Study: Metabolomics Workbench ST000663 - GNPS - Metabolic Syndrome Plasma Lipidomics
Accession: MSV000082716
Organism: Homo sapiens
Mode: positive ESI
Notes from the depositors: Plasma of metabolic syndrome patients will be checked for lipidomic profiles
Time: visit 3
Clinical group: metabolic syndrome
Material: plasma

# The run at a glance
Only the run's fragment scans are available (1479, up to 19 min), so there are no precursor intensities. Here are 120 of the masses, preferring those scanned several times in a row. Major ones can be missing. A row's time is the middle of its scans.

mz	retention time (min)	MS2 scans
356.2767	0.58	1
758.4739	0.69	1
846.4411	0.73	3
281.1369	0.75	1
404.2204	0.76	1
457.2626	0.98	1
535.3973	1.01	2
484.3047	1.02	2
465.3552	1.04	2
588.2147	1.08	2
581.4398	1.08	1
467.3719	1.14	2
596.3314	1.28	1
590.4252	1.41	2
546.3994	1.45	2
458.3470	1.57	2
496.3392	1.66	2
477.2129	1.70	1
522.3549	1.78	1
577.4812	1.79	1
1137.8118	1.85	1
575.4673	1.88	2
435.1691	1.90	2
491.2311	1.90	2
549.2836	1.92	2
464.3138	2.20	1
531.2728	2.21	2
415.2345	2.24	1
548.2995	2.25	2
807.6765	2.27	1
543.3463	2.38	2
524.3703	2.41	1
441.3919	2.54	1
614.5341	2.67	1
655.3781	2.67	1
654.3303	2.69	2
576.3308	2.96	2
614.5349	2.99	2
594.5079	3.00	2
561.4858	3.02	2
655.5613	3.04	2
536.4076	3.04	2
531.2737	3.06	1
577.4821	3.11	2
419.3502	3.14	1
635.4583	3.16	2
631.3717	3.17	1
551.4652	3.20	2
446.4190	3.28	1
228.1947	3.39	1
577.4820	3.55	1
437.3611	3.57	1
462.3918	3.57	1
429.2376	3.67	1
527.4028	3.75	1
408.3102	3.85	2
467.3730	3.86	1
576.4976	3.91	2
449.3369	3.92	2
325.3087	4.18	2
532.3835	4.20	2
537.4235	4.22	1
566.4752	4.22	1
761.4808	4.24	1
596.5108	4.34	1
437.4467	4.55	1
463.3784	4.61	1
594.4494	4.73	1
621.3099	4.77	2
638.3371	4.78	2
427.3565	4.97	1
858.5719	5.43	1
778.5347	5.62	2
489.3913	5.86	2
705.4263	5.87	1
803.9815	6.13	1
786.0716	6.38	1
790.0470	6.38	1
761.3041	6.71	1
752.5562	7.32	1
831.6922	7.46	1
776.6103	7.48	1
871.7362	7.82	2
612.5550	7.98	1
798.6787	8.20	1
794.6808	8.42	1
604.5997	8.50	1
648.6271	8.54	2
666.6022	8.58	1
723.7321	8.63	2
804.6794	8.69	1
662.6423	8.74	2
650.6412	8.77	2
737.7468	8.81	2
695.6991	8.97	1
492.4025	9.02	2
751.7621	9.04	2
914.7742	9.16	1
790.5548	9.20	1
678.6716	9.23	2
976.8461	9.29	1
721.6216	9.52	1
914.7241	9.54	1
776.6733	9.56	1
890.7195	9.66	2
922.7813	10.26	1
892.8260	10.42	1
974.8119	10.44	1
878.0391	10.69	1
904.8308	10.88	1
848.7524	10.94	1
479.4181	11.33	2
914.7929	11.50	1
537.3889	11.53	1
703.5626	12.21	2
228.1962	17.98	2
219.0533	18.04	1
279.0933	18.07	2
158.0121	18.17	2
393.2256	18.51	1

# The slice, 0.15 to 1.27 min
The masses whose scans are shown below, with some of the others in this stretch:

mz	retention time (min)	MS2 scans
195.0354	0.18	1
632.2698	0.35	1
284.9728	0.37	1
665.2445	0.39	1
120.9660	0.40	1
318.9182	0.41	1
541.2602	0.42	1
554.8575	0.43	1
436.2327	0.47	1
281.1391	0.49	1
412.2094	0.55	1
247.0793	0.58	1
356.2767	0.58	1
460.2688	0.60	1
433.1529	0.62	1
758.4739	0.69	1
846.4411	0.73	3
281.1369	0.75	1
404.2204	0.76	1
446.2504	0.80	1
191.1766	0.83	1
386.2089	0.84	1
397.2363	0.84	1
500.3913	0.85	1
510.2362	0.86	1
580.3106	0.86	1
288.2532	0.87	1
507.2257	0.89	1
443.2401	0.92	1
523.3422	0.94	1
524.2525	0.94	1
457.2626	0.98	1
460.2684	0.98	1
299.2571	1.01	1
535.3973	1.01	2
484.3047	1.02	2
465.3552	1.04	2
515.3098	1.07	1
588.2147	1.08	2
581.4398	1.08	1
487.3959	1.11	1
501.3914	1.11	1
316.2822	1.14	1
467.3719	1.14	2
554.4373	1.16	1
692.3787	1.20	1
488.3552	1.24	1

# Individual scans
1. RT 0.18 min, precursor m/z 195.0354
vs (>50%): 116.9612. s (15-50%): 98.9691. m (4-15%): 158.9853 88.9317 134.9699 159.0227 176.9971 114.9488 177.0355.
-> Likely inorganic or metal-containing ion. Estimated probability 0.80.

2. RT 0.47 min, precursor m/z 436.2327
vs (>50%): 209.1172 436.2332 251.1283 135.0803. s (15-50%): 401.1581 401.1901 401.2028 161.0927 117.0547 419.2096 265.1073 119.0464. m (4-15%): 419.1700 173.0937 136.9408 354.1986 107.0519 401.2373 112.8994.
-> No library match. Formula: undetermined. Losses from the precursor: NH3 to 419.2096. Low-mass fragments fit 117.0547 C5H9O3+.

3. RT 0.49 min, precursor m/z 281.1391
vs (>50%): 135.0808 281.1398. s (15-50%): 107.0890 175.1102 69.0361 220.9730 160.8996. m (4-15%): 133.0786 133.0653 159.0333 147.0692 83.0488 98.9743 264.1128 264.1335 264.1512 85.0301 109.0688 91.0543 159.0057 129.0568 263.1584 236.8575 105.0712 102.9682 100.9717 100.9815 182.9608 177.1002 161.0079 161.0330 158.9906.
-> Tentative composition C15H21O5+. A better scan would help confirm this.

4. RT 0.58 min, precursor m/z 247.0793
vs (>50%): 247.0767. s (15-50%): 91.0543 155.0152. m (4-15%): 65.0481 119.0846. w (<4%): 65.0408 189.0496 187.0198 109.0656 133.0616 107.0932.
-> Tentative composition C14H15O2S+. Estimated probability 0.77. Likely class: Benzene and substituted derivatives.
Annotated peaks: 91.0543 C7H7+ | 109.0656 C7H9O+ | 119.0846 C9H11+ | 155.0152 C7H7O2S+ loss of C7H8 | 187.0198 C11H7OS+ loss of C3H8O | 247.0767 C14H15O2S+ precursor
Chance of each structure for C14H14O2S [M+H]+: 1-methyl-4-(4-methylphenyl)sulfonylbenzene, Cc1ccc(S(=O)(=O)c2ccc(C)cc2)cc1 38% | not listed 62%

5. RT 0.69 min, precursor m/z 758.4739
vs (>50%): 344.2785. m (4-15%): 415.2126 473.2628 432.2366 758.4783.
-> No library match. Tentative formulas, best first: C43H69NO8P+ 0.23.

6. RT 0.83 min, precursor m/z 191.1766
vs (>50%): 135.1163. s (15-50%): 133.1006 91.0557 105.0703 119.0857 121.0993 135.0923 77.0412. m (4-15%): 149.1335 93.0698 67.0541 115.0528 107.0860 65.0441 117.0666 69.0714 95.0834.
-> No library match. Formula: undetermined.

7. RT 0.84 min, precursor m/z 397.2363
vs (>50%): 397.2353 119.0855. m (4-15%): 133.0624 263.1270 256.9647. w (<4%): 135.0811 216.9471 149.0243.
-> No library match. Formula: undetermined. Low-mass fragments fit 135.0811 C9H11O+, 119.0855 C9H11+.

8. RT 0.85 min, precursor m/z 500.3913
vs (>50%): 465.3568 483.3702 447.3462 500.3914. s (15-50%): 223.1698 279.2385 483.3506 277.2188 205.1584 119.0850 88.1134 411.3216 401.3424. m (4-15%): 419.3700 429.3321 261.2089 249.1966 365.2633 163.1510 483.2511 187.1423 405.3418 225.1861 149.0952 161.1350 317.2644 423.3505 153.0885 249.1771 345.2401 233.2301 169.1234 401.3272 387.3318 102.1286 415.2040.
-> Tentative composition C28H54NO6+. Estimated probability 0.79.
Annotated peaks: 102.1286 C6H16N+ | 119.0850 C9H11+ | 149.0952 C10H13O+ | 205.1584 C14H21O+ | 223.1698 C14H23O2+ | 225.1861 C14H25O2+ | 261.2089 C17H27NO+• | 401.3272 C23H45O5+ loss of C5H9NO | 401.3424 C27H45O2+ | 419.3700 C24H51O5+ loss of C4H3NO | 447.3462 C28H47O4+ loss of 2 H2O + NH3 | 465.3568 C28H49O5+ loss of H2O + NH3 | 483.3702 C28H51O6+ loss of NH3 | 500.3914 C28H54NO6+ precursor

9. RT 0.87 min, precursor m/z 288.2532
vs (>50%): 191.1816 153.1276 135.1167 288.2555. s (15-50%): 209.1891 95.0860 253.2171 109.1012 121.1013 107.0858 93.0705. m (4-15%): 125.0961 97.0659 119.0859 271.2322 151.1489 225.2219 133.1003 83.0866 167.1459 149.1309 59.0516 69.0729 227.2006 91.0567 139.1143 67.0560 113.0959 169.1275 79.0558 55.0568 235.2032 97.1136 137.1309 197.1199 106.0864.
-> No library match. Formula: undetermined. Losses from the precursor: H2O + NH3 to 253.2171. Low-mass fragments fit 83.0866 C6H11+.

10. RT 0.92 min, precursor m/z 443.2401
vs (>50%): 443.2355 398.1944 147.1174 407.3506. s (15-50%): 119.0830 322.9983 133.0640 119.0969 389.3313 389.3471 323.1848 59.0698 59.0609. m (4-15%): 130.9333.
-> Tentative composition C26H35O6+. Another ion of the same compound would help confirm this.

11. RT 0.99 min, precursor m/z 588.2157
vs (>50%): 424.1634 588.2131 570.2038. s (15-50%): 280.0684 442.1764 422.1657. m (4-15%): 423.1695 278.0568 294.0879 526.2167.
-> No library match. Tentative formulas, best first: C24H40NNaO12P+ 0.42.

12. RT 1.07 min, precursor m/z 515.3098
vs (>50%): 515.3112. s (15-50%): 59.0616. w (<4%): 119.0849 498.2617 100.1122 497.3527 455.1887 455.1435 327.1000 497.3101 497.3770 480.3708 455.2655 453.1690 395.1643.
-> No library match. Formula: undetermined. Low-mass fragments fit 119.0849 C9H11+, 100.1122 C6H14N+.

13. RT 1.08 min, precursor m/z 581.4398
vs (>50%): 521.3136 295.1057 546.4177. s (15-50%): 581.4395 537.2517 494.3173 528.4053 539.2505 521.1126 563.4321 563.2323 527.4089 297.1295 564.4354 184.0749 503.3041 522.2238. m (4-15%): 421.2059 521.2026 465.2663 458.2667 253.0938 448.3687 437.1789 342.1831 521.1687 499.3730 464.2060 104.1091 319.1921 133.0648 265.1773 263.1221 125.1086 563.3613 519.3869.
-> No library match. Formula: undetermined. Losses from the precursor: H2O to 563.4321, 3 H2O to 527.4089.

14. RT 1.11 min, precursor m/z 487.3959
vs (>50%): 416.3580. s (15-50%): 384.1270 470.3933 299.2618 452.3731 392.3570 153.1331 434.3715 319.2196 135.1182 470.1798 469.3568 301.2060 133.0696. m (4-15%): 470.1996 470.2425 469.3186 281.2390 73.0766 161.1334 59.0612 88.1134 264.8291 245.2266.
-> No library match. Formula: undetermined. Low-mass fragments fit 161.1334 C12H17+, 73.0766 C3H9N2+, 59.0612 C2H7N2+.

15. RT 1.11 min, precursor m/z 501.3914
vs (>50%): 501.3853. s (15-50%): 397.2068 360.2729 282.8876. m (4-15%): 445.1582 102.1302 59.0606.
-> Tentative composition C32H53O4+. Possibly formed in the source.

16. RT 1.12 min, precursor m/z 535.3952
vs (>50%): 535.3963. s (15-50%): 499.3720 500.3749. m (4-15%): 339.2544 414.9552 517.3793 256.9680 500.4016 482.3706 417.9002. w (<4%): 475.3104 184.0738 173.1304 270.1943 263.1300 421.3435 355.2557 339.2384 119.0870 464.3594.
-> Tentative composition C30H56NaO6+. Another ion of the same compound would help confirm this.

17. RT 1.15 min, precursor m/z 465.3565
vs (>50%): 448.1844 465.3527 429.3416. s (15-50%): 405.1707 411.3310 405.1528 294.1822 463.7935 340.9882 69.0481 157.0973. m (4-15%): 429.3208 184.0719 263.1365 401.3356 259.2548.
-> Tentative composition C28H49O5+. The call may need more than this one scan.

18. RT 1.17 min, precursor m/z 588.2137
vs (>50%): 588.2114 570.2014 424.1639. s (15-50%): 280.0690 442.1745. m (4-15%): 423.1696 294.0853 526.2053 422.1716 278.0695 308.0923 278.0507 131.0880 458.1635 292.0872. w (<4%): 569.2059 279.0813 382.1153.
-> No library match. Tentative formulas, best first: C32H34N3O6S+ 0.16.

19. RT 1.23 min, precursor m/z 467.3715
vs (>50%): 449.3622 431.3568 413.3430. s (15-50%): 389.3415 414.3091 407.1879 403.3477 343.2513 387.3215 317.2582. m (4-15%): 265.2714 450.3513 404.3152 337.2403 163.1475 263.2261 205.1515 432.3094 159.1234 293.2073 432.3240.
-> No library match. Formula: undetermined. Losses from the precursor: H2O to 449.3622, 3 H2O to 413.3430. Low-mass fragments fit 163.1475 C12H19+, 159.1234 C6H15N4O+.

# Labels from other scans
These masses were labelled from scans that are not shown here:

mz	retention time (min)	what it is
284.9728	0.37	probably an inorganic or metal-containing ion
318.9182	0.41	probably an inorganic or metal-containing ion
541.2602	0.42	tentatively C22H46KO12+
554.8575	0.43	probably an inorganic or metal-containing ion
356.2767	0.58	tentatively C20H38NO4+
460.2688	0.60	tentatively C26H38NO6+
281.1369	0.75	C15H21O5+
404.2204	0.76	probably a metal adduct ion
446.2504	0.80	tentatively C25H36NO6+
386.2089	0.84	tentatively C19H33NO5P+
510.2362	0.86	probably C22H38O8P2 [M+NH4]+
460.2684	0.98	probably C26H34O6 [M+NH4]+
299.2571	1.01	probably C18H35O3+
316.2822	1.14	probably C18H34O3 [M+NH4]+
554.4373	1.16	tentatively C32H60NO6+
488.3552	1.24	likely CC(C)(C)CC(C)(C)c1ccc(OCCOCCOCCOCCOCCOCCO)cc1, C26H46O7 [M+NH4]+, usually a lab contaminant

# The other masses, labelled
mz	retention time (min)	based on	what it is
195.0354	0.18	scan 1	probably an inorganic or metal-containing ion
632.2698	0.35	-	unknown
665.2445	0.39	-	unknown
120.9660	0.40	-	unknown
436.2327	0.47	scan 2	unknown
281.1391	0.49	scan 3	tentatively C15H21O5+
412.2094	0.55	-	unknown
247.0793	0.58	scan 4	tentatively C14H15O2S+
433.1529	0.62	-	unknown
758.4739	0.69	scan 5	unknown
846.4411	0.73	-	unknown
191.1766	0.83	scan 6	unknown
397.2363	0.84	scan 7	unknown
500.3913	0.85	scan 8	tentatively C28H54NO6+
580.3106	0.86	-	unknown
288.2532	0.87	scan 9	unknown
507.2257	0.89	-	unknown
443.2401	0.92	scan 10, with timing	probably [M+H]+ of the molecule that gives 460.2684 (C26H34O6)
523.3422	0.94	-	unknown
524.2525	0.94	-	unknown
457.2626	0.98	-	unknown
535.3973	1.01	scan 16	tentatively C30H56NaO6+
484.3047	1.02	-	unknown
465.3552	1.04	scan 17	tentatively C28H49O5+
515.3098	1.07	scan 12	unknown
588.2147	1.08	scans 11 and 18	unknown
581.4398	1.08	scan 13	unknown
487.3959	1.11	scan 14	unknown
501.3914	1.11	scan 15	tentatively C32H53O4+
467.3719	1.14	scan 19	unknown
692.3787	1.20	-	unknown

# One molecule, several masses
- At 0.98 min, 2 masses probably come from one molecule, C26H34O6: 460.2684 [M+NH4]+ and 443.2401 [M+H]+.